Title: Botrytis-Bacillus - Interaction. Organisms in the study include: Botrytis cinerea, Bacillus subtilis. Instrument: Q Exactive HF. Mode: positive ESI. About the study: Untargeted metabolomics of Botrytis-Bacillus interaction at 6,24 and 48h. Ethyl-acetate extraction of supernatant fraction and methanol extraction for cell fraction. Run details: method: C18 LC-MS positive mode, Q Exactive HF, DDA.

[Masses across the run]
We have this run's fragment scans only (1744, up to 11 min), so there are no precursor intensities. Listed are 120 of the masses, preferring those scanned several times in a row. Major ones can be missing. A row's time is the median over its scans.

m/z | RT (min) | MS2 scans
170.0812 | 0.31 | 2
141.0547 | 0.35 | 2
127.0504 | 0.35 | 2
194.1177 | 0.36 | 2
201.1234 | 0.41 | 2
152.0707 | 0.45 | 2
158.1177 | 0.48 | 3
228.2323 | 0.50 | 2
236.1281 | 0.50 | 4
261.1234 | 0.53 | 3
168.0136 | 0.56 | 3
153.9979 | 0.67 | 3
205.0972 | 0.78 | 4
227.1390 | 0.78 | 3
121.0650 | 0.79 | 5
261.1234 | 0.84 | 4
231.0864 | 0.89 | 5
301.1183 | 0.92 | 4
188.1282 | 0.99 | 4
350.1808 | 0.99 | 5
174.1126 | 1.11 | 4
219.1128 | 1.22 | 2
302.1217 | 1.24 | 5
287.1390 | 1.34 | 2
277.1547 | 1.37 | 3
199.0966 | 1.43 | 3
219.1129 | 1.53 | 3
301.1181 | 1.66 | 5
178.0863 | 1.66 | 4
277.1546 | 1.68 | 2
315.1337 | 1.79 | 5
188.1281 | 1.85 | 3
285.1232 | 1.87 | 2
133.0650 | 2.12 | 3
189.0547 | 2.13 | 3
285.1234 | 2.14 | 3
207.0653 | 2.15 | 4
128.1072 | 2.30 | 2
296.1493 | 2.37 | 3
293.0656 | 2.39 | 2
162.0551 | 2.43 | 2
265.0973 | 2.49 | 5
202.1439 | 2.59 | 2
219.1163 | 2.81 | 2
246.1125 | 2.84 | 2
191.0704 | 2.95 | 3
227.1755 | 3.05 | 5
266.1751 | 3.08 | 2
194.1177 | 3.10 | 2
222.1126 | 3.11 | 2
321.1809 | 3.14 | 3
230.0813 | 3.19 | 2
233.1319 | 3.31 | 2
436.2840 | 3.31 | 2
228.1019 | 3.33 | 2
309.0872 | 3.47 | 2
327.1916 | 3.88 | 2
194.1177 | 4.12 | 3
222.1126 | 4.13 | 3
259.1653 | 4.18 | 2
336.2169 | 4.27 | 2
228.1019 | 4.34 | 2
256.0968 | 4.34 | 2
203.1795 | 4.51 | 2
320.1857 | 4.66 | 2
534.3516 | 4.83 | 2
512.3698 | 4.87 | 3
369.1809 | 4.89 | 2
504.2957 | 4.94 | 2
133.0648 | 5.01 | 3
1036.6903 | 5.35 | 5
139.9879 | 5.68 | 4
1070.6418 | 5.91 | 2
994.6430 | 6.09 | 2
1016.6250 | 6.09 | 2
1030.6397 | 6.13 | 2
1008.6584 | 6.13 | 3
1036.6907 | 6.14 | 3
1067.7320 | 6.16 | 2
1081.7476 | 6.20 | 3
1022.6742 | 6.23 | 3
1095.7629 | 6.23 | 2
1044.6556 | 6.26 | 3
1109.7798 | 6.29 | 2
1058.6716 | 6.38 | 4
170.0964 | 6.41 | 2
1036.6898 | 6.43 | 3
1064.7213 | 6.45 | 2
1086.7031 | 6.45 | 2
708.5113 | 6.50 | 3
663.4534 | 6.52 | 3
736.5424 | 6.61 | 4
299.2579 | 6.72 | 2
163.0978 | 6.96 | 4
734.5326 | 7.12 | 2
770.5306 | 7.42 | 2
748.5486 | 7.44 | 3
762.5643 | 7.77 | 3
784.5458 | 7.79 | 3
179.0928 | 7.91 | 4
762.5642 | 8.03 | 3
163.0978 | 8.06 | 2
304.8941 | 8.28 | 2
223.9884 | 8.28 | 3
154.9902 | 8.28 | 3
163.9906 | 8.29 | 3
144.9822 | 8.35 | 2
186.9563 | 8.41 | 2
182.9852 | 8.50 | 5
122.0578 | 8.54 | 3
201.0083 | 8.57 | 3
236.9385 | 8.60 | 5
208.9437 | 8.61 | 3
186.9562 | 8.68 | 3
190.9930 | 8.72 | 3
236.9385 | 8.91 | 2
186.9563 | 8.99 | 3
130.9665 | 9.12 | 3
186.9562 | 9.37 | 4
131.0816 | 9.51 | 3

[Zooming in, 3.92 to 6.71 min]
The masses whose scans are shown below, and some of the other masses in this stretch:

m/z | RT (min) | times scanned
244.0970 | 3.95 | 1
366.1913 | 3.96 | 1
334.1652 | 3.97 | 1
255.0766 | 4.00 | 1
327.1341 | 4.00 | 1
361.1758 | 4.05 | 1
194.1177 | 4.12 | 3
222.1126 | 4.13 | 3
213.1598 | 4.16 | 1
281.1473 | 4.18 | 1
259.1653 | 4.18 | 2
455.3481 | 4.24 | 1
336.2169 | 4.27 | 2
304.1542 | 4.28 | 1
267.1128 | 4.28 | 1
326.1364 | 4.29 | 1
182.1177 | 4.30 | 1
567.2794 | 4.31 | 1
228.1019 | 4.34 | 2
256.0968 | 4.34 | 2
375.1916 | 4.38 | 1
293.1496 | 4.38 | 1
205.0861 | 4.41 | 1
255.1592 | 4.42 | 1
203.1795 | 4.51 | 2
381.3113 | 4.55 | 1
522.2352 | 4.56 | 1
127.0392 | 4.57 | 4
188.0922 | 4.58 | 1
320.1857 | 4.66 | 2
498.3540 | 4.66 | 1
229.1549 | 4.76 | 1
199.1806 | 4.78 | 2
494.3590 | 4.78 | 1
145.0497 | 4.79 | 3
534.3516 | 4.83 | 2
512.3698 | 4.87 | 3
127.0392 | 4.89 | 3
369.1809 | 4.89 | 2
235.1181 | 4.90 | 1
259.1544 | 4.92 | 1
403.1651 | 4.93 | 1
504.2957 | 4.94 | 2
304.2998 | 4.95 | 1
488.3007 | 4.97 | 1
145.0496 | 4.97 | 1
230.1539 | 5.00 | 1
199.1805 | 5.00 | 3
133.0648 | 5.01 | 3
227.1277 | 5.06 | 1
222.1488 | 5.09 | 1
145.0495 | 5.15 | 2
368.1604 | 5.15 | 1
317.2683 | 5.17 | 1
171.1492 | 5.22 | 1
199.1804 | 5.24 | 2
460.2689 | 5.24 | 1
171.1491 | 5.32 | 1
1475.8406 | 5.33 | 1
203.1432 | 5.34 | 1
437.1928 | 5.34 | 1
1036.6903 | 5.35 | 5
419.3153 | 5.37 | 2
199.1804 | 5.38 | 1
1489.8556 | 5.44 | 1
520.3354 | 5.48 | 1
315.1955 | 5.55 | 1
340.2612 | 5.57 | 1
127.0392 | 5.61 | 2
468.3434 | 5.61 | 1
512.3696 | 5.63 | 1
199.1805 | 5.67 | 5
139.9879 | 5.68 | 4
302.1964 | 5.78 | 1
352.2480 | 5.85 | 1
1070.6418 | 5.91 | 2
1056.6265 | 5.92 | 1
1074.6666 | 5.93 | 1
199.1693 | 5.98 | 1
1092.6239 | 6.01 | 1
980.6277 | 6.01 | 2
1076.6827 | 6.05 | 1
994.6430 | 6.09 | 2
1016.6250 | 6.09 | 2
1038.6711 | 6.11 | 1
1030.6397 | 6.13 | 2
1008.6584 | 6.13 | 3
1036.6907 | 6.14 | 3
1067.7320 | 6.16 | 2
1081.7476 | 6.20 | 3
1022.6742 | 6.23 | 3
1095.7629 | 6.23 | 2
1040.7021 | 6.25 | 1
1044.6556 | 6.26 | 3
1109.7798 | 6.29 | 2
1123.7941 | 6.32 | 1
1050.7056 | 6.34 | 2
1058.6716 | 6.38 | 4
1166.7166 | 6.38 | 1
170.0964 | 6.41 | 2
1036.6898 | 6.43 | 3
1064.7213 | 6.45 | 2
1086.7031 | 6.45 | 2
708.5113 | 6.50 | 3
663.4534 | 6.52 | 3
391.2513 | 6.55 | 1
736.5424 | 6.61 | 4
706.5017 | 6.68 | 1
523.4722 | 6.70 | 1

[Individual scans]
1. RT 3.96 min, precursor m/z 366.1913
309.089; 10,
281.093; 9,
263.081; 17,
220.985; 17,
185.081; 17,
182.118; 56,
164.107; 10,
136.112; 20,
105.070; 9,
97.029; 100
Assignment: Ion formula probably C19H28NO6+. Estimated probability 0.65.
Possible structures (probability):
C=C(C)C1CCC23OC2C(CC2(C)CC(=O)C(CC(=O)C1)O2)OC3=O as [M+NH4]+ (12%)
CC=C1CC(C)C(C)(O)C(=O)OCC2=CC[N+]3(C)CCC(OC1=O)C23O as [M]+ (5%)
other (83%)
Peaks:
97.029 C5H5O2+
105.070 C8H9+
136.112 C9H14N+
164.107 C10H14NO+
182.118 C10H16NO2+
185.081 C9H13O4+

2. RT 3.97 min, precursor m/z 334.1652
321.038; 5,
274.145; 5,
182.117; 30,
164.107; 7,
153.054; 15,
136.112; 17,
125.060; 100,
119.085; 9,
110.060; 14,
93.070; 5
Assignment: Likely formula C18H23NO5 ([M+H]+, ion C18H24NO5+). Estimated probability 0.73.
Peaks:
93.070 C7H9+
110.060 C6H8NO+
119.085 C9H11+
125.060 C7H9O2+
136.112 C9H14N+
153.054 C8H9O3+
164.107 C10H14NO+
274.145 C16H20NO3+

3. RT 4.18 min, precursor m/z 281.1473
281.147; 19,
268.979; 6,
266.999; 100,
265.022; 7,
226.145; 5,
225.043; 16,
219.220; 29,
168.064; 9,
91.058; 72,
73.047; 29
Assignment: Reads as siloxane background ion. Estimated probability 0.95.

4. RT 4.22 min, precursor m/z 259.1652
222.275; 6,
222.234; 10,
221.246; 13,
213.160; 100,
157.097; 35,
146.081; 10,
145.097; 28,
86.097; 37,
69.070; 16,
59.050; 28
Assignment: [M+H]+ of C12H22N2O4; a weak lead is CC(C)CC(=NO)C(=O)NC(CC(C)C)C(=O)O or something close to it. Estimated probability 0.59. Likely class: Carboxylic acids and derivatives.
Peaks:
59.050 C3H7O+
69.070 C5H9+
86.097 C5H12N+
145.097 C6H13N2O2+
146.081 C6H12NO3+
157.097 C7H13N2O2+
213.160 C11H21N2O2+

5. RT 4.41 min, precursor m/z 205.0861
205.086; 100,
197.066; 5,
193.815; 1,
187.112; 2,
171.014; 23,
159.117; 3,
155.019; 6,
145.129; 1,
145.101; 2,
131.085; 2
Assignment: Ion formula probably C12H13O3+. Another ion of the same compound would help confirm this.

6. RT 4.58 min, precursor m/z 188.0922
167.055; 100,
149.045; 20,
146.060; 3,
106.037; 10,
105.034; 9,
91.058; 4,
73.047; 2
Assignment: Reads as siloxane background ion. Estimated probability 0.95.

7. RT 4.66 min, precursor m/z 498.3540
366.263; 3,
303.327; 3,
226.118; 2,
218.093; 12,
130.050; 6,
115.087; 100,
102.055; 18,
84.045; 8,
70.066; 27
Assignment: Ion formula probably C26H48N3O6+. Estimated probability 0.82.
Peaks:
70.066 C4H8N+
84.045 C4H6NO+
102.055 C4H8NO2+
115.087 C5H11N2O+
130.050 C5H8NO3+
218.093 C11H12N3O2+

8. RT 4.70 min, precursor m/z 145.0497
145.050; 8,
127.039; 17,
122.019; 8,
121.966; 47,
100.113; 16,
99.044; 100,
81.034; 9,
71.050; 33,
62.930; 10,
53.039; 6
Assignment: Ion formula C6H9O4+; adduct and structure open. May be an in-source fragment. Estimated probability 1.00.
Peaks:
53.039 C4H5+
71.050 C4H7O+
81.034 C5H5O+
99.044 C5H7O2+
127.039 C6H7O3+
145.050 C6H9O4+ precursor

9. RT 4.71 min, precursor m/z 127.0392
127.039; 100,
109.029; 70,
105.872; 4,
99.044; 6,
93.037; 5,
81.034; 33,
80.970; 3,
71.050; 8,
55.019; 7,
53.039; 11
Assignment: Ion formula C6H7O3+; adduct and structure open. Estimated probability 1.00.
Peaks:
53.039 C4H5+
55.019 C3H3O+
71.050 C4H7O+
81.034 C5H5O+
99.044 C5H7O2+
109.029 C6H5O2+
127.039 C6H7O3+ precursor

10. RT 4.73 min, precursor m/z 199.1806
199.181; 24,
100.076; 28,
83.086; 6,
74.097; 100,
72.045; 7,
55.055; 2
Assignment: Likely formula C11H22N2O ([M+H]+, ion C11H23N2O+). Estimated probability 0.96.
Possible structures for C11H22N2O [M+H]+ (probability):
3-cyclohexyl-1,1-diethylurea, CCN(CC)C(=O)NC1CCCCC1 (20%)
other (80%)
Peaks:
72.045 C3H6NO+
74.097 C4H12N+
83.086 C6H11+
100.076 C5H10NO+
199.181 C11H23N2O+ precursor

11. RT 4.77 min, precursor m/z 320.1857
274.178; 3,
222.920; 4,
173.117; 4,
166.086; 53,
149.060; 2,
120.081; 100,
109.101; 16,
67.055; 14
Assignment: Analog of 3-hydroxynonanoyl phenylalanine (CCCCCCC(O)CC(=O)NC(Cc1ccccc1)C(=O)O); mass difference -2.0157, -H2. Likely C18H25NO4, observed as [M+H]+. Probably two fewer hydrogens (one more ring or double bond); the site is not known. The formula is firmer than the structure.
Peaks:
67.055 C5H7+
109.101 C8H13+
120.081 C8H10N+
149.060 C9H9O2+
166.086 C9H12NO2+

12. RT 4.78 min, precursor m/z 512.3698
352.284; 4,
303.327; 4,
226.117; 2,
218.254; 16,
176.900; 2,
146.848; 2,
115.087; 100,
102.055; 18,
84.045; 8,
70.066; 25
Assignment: Likely formula C27H49N3O6 ([M+H]+, ion C27H50N3O6+). Estimated probability 0.95. Likely class: Carboxylic acids and derivatives.
Possible structures for C27H49N3O6 [M+H]+ (probability):
CCCCCCC=CCCCCCCCCC(=O)NC(CCC(=O)O)C(=O)NC(CCCN)C(=O)O (in silico) (20%)
other (80%)
Peaks:
70.066 C4H8N+
84.045 C4H6NO+
102.055 C4H8NO2+
115.087 C5H11N2O+

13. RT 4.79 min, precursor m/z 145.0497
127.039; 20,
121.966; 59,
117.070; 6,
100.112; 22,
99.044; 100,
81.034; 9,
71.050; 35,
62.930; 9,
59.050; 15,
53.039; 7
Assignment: Ion formula C6H9O4+; adduct and structure open. May be an in-source fragment. Estimated probability 1.00.
Peaks:
53.039 C4H5+
59.050 C3H7O+
71.050 C4H7O+
81.034 C5H5O+
99.044 C5H7O2+
127.039 C6H7O3+

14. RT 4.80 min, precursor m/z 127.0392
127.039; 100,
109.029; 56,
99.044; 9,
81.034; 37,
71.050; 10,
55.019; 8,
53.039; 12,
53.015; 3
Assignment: Ion formula C6H7O3+; adduct and structure open. Estimated probability 1.00.
Peaks:
53.039 C4H5+
55.019 C3H3O+
71.050 C4H7O+
81.034 C5H5O+
99.044 C5H7O2+
109.029 C6H5O2+
127.039 C6H7O3+ precursor

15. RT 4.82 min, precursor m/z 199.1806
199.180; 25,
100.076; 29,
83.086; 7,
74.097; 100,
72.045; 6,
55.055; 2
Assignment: Likely formula C11H22N2O ([M+H]+, ion C11H23N2O+). Estimated probability 0.96. Likely class: Organic carbonic acids and derivatives.
Possible structures for C11H22N2O [M+H]+ (probability):
3-cyclohexyl-1,1-diethylurea, CCN(CC)C(=O)NC1CCCCC1 (20%)
other (80%)
Peaks:
72.045 C3H6NO+
74.097 C4H12N+
83.086 C6H11+
100.076 C5H10NO+
199.180 C11H23N2O+ precursor

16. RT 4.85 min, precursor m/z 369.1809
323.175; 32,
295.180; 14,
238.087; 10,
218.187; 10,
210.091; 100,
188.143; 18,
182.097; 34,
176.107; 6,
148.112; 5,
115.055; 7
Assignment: Likely formula C21H24N2O4 ([M+H]+, ion C21H25N2O4+). Estimated probability 0.98.
Peaks:
115.055 C9H7+
148.112 C10H14N+
176.107 C11H14NO+
182.097 C13H12N+
188.143 C13H18N+
210.091 C14H12NO+
238.087 C15H12NO2+
295.180 C19H23N2O+
323.175 C20H23N2O2+

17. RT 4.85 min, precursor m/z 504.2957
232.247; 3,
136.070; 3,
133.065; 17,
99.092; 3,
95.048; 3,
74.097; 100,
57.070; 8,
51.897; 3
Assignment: Best formula C27H36F3N5O as [M+H]+; not identified further.
Peaks:
57.070 C4H9+
74.097 C4H12N+
133.065 C9H9O+

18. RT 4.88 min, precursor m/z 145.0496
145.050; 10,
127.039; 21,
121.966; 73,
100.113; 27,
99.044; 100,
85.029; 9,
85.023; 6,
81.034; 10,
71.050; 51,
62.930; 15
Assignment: Ion formula C6H9O4+; adduct and structure open. May be an in-source fragment. Estimated probability 1.00.
Peaks:
71.050 C4H7O+
81.034 C5H5O+
85.029 C4H5O2+
99.044 C5H7O2+
127.039 C6H7O3+
145.050 C6H9O4+ precursor

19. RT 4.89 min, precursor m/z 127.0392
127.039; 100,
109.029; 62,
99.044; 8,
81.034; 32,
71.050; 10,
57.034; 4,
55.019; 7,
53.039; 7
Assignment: Ion formula C6H7O3+; adduct and structure open. Estimated probability 1.00.
Peaks:
53.039 C4H5+
55.019 C3H3O+
57.034 C3H5O+
71.050 C4H7O+
81.034 C5H5O+
99.044 C5H7O2+
109.029 C6H5O2+
127.039 C6H7O3+ precursor

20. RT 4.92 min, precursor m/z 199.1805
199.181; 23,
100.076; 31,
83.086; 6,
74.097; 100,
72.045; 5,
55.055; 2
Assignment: Likely formula C11H22N2O ([M+H]+, ion C11H23N2O+). Estimated probability 0.96. Likely class: Organic carbonic acids and derivatives.
Possible structures for C11H22N2O [M+H]+ (probability):
3-cyclohexyl-1,1-diethylurea, CCN(CC)C(=O)NC1CCCCC1 (20%)
other (80%)
Peaks:
72.045 C3H6NO+
74.097 C4H12N+
83.086 C6H11+
100.076 C5H10NO+
199.181 C11H23N2O+ precursor

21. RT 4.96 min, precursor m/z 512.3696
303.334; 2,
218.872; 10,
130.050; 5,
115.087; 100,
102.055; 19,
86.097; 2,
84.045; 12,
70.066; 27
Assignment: Ion formula C27H50N3O6+; adduct and structure open. Estimated probability 0.97.
Peaks:
70.066 C4H8N+
84.045 C4H6NO+
102.055 C4H8NO2+
115.087 C5H11N2O+
130.050 C5H8NO3+

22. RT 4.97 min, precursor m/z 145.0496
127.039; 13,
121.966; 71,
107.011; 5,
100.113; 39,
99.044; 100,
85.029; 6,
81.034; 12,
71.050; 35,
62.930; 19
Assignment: Ion formula C6H9O4+; adduct and structure open. May be an in-source fragment. Estimated probability 1.00.
Peaks:
71.050 C4H7O+
81.034 C5H5O+
85.029 C4H5O2+
99.044 C5H7O2+
127.039 C6H7O3+

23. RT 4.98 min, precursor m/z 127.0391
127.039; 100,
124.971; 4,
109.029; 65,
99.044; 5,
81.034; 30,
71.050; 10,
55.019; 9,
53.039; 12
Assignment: Ion formula C6H7O3+; adduct and structure open. Estimated probability 1.00.
Peaks:
53.039 C4H5+
55.019 C3H3O+
71.050 C4H7O+
81.034 C5H5O+
99.044 C5H7O2+
109.029 C6H5O2+
127.039 C6H7O3+ precursor

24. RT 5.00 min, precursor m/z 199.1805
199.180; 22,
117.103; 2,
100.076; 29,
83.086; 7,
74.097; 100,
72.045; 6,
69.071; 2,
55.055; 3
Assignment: Likely formula C11H22N2O ([M+H]+, ion C11H23N2O+). Estimated probability 0.96.
Possible structures for C11H22N2O [M+H]+ (probability):
3-cyclohexyl-1,1-diethylurea, CCN(CC)C(=O)NC1CCCCC1 (20%)
other (80%)
Peaks:
72.045 C3H6NO+
74.097 C4H12N+
83.086 C6H11+
100.076 C5H10NO+
199.180 C11H23N2O+ precursor

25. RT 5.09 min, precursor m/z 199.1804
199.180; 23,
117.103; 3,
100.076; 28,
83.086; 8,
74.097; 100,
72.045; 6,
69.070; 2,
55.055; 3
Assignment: Likely formula C11H22N2O ([M+H]+, ion C11H23N2O+). Estimated probability 0.96. Likely class: Organic carbonic acids and derivatives.
Possible structures for C11H22N2O [M+H]+ (probability):
3-cyclohexyl-1,1-diethylurea, CCN(CC)C(=O)NC1CCCCC1 (20%)
other (80%)
Peaks:
72.045 C3H6NO+
74.097 C4H12N+
83.086 C6H11+
100.076 C5H10NO+
199.180 C11H23N2O+ precursor

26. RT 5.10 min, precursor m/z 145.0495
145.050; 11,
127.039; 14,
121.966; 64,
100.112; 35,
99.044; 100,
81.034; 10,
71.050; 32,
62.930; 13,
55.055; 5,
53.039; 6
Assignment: Ion formula C6H9O4+; adduct and structure open. Estimated probability 1.00.
Peaks:
53.039 C4H5+
55.055 C4H7+
71.050 C4H7O+
81.034 C5H5O+
99.044 C5H7O2+
127.039 C6H7O3+
145.050 C6H9O4+ precursor

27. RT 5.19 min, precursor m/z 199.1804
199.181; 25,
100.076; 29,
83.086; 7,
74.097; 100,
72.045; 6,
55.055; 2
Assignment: Likely formula C11H22N2O ([M+H]+, ion C11H23N2O+). Estimated probability 0.96. Likely class: Organic carbonic acids and derivatives.
Possible structures for C11H22N2O [M+H]+ (probability):
3-cyclohexyl-1,1-diethylurea, CCN(CC)C(=O)NC1CCCCC1 (20%)
other (80%)
Peaks:
72.045 C3H6NO+
74.097 C4H12N+
83.086 C6H11+
100.076 C5H10NO+
199.181 C11H23N2O+ precursor

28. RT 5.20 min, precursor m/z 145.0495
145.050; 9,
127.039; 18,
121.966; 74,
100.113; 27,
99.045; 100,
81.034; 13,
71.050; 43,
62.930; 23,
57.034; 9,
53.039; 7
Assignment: Ion formula C6H9O4+; adduct and structure open. May be an in-source fragment. Estimated probability 1.00.
Peaks:
53.039 C4H5+
57.034 C3H5O+
71.050 C4H7O+
81.034 C5H5O+
99.045 C5H7O2+
127.039 C6H7O3+
145.050 C6H9O4+ precursor

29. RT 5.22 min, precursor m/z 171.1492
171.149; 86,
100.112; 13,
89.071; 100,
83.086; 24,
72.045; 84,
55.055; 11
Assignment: Likely formula C9H18N2O ([M+H]+, ion C9H19N2O+). Estimated probability 0.90.
Possible structures for C9H18N2O [M+H]+ (probability):
3-Cyclohexyl-1,1-dimethylurea, CN(C)C(=O)NC1CCCCC1 (28%)
other (72%)
Peaks:
55.055 C4H7+
72.045 C3H6NO+
83.086 C6H11+
89.071 C3H9N2O+
100.112 C6H14N+
171.149 C9H19N2O+ precursor

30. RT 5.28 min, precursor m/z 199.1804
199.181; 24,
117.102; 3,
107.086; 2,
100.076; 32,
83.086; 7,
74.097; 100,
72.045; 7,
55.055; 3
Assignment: Ion formula C11H23N2O+; adduct and structure open. Estimated probability 1.00. Likely class: Organic carbonic acids and derivatives. May be an in-source fragment.
Peaks:
72.045 C3H6NO+
74.097 C4H12N+
83.086 C6H11+
100.076 C5H10NO+
199.181 C11H23N2O+ precursor

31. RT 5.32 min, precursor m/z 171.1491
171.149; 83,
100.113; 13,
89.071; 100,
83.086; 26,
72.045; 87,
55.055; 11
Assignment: Likely formula C9H18N2O ([M+H]+, ion C9H19N2O+). Estimated probability 0.90.
Possible structures for C9H18N2O [M+H]+ (probability):
3-Cyclohexyl-1,1-dimethylurea, CN(C)C(=O)NC1CCCCC1 (28%)
other (72%)
Peaks:
55.055 C4H7+
72.045 C3H6NO+
83.086 C6H11+
89.071 C3H9N2O+
100.113 C6H14N+
171.149 C9H19N2O+ precursor

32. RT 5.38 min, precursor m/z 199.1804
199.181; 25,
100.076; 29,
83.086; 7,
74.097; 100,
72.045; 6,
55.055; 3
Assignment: Ion formula C11H23N2O+; adduct and structure open. Estimated probability 1.00. Likely class: Organic carbonic acids and derivatives. May be an in-source fragment.
Peaks:
72.045 C3H6NO+
74.097 C4H12N+
83.086 C6H11+
100.076 C5H10NO+
199.181 C11H23N2O+ precursor

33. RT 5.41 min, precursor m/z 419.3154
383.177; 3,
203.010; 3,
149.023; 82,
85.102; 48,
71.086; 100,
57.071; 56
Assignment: Ion formula C26H43O4+; adduct and structure open. Estimated probability 1.00. Likely class: Benzene and substituted derivatives.
Peaks:
57.071 C4H9+
71.086 C5H11+
85.102 C6H13+
149.023 C8H5O3+

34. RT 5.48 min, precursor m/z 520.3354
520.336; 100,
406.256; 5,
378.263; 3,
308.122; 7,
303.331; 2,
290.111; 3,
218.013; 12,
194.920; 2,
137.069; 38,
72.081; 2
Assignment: Likely formula C26H47N3O6 ([M+Na]+, ion C26H47N3NaO6+). Estimated probability 0.72.
Peaks:
72.081 C4H10N+
137.069 C5H10N2NaO+
290.111 C12H17N3NaO4+
308.122 C12H19N3NaO5+
406.256 C21H37NNaO5+
520.336 C26H47N3NaO6+ precursor

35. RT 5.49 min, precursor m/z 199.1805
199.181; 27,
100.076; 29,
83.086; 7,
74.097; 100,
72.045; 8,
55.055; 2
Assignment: Ion formula C11H23N2O+; adduct and structure open. Estimated probability 1.00. Likely class: Organic carbonic acids and derivatives. May be an in-source fragment.
Peaks:
72.045 C3H6NO+
74.097 C4H12N+
83.086 C6H11+
100.076 C5H10NO+
199.181 C11H23N2O+ precursor

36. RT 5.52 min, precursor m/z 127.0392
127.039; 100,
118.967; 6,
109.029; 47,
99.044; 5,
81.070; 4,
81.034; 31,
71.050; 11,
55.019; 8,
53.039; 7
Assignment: Ion formula C6H7O3+; adduct and structure open. Estimated probability 1.00.
Peaks:
53.039 C4H5+
55.019 C3H3O+
71.050 C4H7O+
81.034 C5H5O+
99.044 C5H7O2+
109.029 C6H5O2+
127.039 C6H7O3+ precursor

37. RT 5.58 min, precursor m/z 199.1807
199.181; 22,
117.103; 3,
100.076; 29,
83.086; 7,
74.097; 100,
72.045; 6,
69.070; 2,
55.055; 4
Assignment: Ion formula C11H23N2O+; adduct and structure open. Estimated probability 1.00. Likely class: Organic carbonic acids and derivatives. May be an in-source fragment.
Peaks:
72.045 C3H6NO+
74.097 C4H12N+
83.086 C6H11+
100.076 C5H10NO+
199.181 C11H23N2O+ precursor

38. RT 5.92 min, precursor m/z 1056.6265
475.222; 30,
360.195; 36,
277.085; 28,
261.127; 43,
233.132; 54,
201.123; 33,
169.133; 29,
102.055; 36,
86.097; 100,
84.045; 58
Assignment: Fragments with one fitting formula: 102.055 C4H8NO2+, 86.097 C5H12N+, 84.045 C4H6NO+.

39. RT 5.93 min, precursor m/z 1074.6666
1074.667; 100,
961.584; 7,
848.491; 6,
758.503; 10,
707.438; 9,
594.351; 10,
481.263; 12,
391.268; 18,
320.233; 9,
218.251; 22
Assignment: Ion formula probably C53H93N7NaO14+. Another ion of the same compound would help confirm this. Estimated probability 0.85.
Peaks:
320.233 C18H30N3O2+
1074.667 C53H93N7NaO14+ precursor

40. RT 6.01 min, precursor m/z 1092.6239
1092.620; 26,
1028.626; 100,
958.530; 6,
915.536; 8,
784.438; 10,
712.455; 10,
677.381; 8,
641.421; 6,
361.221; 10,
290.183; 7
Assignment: Ion formula probably C52H91N7NaO14S+. Another ion of the same compound would help confirm this. Estimated probability 0.56.
Peaks:
290.183 C11H24N5O4+
1092.620 C52H91N7NaO14S+ precursor

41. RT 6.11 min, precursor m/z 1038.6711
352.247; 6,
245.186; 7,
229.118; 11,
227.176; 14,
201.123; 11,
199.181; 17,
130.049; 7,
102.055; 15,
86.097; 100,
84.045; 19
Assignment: Likely formula C52H91N7O14 ([M+H]+, ion C52H92N7O14+). Estimated probability 0.78.
Possible structures for C52H91N7O14 [M+H]+ (probability):
CC(C)CC1NC(=O)C(CCC(=O)O)NC(=O)CC(CCCCCCCCCC(C)O)OC(=O)C(CC(C)C)NC(=O)C(CC(C)C)NC(=O)C(CC(=O)O)NC(=O)C(C(C)C)NC(=O)C(CC(C)C)NC1=O (in silico) (7%)
CCC(O)CCCCCCCCC1CC(=O)NC(CCC(=O)O)C(=O)NC(CC(C)C)C(=O)NC(CC(C)C)C(=O)NC(C(C)C)C(=O)NC(CC(=O)O)C(=O)NC(CC(C)C)C(=O)NC(CC(C)C)C(=O)O1 (in silico) (3%)
other (90%)
Peaks:
84.045 C4H6NO+
86.097 C5H12N+
102.055 C4H8NO2+
130.049 C5H8NO3+
199.181 C11H23N2O+
201.123 C9H17N2O3+
227.176 C12H23N2O2+
229.118 C10H17N2O4+
245.186 C12H25N2O3+
352.247 C16H30N7O2+

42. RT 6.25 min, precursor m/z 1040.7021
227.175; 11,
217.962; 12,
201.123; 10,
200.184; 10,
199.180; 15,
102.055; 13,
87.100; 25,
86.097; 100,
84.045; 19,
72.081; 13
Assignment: [M+NH4]+ of C52H91N7O13: Surfactin B, CC(C)CCCCCCCCC1CC(=O)NC(CCC(=O)O)C(=O)NC(CC(C)C)C(=O)NC(CC(C)C)C(=O)NC(C(C)C)C(=O)NC(CC(=O)O)C(=O)NC(CC(C)C)C(=O)NC(CC(C)C)C(=O)O1, or an isomer much like it. The selected precursor is its M+1 isotope peak. Estimated probability 0.92.

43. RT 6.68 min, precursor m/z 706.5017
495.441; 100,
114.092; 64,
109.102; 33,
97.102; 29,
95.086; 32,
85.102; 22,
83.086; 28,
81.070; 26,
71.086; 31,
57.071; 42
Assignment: Tentative formulas, best first: C37H73NO9P+, score 0.81. Top candidate: [M+H]+ of C37H72NO9P. Under C37H73NO9P+: peaks explained: 495.441 C31H59O4+, 114.092 C6H12NO+, 109.102 C8H13+, 97.102 C7H13+, 95.086 C7H11+, 85.102 C6H13+, 83.086 C6H11+, 81.070 C6H9+, 71.086 C5H11+, 57.071 C4H9+.

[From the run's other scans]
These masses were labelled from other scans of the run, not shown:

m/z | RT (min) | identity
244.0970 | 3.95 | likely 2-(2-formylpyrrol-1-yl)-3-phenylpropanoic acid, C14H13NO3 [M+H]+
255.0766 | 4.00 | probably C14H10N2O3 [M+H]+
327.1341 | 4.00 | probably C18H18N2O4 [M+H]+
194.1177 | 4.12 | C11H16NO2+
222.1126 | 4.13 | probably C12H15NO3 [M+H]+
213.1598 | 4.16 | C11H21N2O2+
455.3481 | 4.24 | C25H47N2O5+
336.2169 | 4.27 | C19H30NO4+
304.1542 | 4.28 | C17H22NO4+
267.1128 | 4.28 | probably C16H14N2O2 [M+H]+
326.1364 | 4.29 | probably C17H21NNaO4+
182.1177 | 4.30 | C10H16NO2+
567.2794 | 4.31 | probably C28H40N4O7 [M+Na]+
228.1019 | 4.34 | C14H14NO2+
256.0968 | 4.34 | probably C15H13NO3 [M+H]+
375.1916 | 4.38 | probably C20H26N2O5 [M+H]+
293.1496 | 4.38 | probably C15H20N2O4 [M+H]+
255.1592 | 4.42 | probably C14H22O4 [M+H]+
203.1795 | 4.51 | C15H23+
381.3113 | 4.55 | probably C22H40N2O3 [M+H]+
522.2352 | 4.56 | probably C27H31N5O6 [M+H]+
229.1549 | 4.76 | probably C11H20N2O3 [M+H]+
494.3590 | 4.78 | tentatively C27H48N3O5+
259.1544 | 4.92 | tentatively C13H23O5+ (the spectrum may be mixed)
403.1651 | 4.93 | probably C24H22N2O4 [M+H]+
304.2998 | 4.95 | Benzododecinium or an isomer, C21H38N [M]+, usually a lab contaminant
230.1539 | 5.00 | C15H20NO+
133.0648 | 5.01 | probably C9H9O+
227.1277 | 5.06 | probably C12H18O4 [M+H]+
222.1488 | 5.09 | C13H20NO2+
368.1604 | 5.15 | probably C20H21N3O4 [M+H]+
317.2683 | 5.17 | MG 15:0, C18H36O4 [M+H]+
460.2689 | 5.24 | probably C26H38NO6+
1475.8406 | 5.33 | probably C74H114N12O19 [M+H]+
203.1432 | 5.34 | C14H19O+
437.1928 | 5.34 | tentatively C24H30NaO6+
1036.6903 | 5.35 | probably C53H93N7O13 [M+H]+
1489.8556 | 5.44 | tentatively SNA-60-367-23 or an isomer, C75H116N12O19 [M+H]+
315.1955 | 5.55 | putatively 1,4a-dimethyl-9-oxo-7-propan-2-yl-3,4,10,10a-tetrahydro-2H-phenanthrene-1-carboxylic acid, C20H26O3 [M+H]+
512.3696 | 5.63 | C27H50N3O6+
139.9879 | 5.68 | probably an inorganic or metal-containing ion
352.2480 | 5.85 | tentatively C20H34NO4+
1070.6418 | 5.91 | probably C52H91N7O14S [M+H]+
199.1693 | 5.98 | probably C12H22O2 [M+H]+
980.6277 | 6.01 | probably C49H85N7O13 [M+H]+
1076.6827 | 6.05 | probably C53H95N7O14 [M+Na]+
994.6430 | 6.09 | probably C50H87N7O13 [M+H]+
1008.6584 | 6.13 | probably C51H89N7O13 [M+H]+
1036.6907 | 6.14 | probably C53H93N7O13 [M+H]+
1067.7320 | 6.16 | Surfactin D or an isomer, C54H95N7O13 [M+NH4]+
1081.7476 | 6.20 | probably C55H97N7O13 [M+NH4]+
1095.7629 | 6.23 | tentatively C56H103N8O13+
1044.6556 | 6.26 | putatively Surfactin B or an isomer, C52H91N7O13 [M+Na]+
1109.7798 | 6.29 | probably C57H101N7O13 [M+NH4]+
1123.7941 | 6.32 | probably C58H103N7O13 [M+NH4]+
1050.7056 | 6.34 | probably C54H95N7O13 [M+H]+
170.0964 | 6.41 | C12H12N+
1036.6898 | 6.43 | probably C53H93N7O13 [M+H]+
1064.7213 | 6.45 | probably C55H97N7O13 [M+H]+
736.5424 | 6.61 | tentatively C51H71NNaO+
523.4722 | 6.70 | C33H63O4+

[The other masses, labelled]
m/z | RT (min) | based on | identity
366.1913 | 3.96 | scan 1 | tentatively C19H28NO6+
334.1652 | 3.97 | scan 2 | probably C18H23NO5 [M+H]+
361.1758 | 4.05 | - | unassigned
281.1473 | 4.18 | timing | probably [M+Na]+ of the molecule that gives 259.1653 (tentatively CC(C)CC(=NO)C(=O)NC(CC(C)C)C(=O)O or an isomer)
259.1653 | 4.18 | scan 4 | tentatively CC(C)CC(=NO)C(=O)NC(CC(C)C)C(=O)O or an isomer, C12H22N2O4 [M+H]+
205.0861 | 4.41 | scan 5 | tentatively C12H13O3+
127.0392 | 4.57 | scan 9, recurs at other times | C6H7O3+ (perhaps background, or a peak's tail)
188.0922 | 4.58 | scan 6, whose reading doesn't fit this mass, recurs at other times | unassigned (perhaps background, or a peak's tail)
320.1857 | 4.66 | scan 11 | probably C18H25NO4 [M+H]+
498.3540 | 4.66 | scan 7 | tentatively C26H48N3O6+
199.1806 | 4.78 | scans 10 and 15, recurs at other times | probably C11H22N2O [M+H]+ (perhaps background, or a peak's tail)
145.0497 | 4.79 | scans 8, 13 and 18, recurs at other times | C6H9O4+ (perhaps background, or a peak's tail)
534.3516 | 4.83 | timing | probably [M+Na]+ of the molecule that gives 512.3698 (C27H49N3O6)
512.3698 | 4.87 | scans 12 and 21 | probably C27H49N3O6 [M+H]+
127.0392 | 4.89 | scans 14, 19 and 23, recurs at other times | C6H7O3+ (perhaps background, or a peak's tail)
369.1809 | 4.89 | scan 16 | probably C21H24N2O4 [M+H]+
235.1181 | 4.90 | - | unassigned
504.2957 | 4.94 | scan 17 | probably C27H36F3N5O [M+H]+
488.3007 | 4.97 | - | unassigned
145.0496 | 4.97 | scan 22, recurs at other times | C6H9O4+ (perhaps background, or a peak's tail)
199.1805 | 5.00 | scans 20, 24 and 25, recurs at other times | probably C11H22N2O [M+H]+ (perhaps background, or a peak's tail)
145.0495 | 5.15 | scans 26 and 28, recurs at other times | C6H9O4+ (perhaps background, or a peak's tail)
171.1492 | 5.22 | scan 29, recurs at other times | probably C9H18N2O [M+H]+ (perhaps background, or a peak's tail)
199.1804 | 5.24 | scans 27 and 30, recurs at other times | probably C11H22N2O [M+H]+ (perhaps background, or a peak's tail)
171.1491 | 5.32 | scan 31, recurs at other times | probably C9H18N2O [M+H]+ (perhaps background, or a peak's tail)
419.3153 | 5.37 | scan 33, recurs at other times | C26H43O4+ (perhaps background, or a peak's tail)
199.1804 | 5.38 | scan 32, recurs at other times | C11H23N2O+ (perhaps background, or a peak's tail)
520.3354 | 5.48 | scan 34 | probably C26H47N3O6 [M+Na]+
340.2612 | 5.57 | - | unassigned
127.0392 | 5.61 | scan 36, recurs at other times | C6H7O3+ (perhaps background, or a peak's tail)
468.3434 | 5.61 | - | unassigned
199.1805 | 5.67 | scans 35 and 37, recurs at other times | C11H23N2O+ (perhaps background, or a peak's tail)
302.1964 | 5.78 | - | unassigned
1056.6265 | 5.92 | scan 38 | unassigned
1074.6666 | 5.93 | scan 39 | tentatively C53H93N7NaO14+
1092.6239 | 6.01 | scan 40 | tentatively C52H91N7NaO14S+
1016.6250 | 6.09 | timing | probably [M+Na]+ of the molecule that gives 994.6430 (C50H87N7O13)
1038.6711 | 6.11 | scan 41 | probably C52H91N7O14 [M+H]+
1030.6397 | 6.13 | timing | probably [M+Na]+ of the molecule that gives 1008.6584 (C51H89N7O13)
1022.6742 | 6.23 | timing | probably [M+H]+ of the molecule that gives 1044.6556 (putatively Surfactin B or an isomer)
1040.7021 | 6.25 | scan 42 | perhaps an isotope peak of C52H95N8O13+
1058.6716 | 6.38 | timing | probably [M+Na]+ of the molecule that gives 1036.6898 (C53H93N7O13)
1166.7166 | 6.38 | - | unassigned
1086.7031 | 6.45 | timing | probably [M+Na]+ of the molecule that gives 1064.7213 (C55H97N7O13)
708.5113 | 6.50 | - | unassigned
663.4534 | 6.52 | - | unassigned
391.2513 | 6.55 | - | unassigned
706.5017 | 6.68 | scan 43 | unassigned

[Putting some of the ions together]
- At 4.18 min, 2 masses probably come from one molecule, tentatively CC(C)CC(=NO)C(=O)NC(CC(C)C)C(=O)O or an isomer (C12H22N2O4): 259.1653 [M+H]+ and 281.1473 [M+Na]+.
- At 4.87 min, 2 masses probably come from one molecule, C27H49N3O6: 512.3698 [M+H]+ and 534.3516 [M+Na]+.
- At 6.09 min, 2 masses probably come from one molecule, C50H87N7O13: 994.6430 [M+H]+ and 1016.6250 [M+Na]+.
- At 6.13 min, 2 masses probably come from one molecule, C51H89N7O13: 1008.6584 [M+H]+ and 1030.6397 [M+Na]+.
- At 6.26 min, 2 masses probably come from one molecule, putatively Surfactin B or an isomer (C52H91N7O13): 1044.6556 [M+Na]+ and 1022.6742 [M+H]+.
- At 6.43 min, 2 masses probably come from one molecule, C53H93N7O13: 1036.6898 [M+H]+ and 1058.6716 [M+Na]+.
- At 6.45 min, 2 masses probably come from one molecule, C55H97N7O13: 1064.7213 [M+H]+ and 1086.7031 [M+Na]+.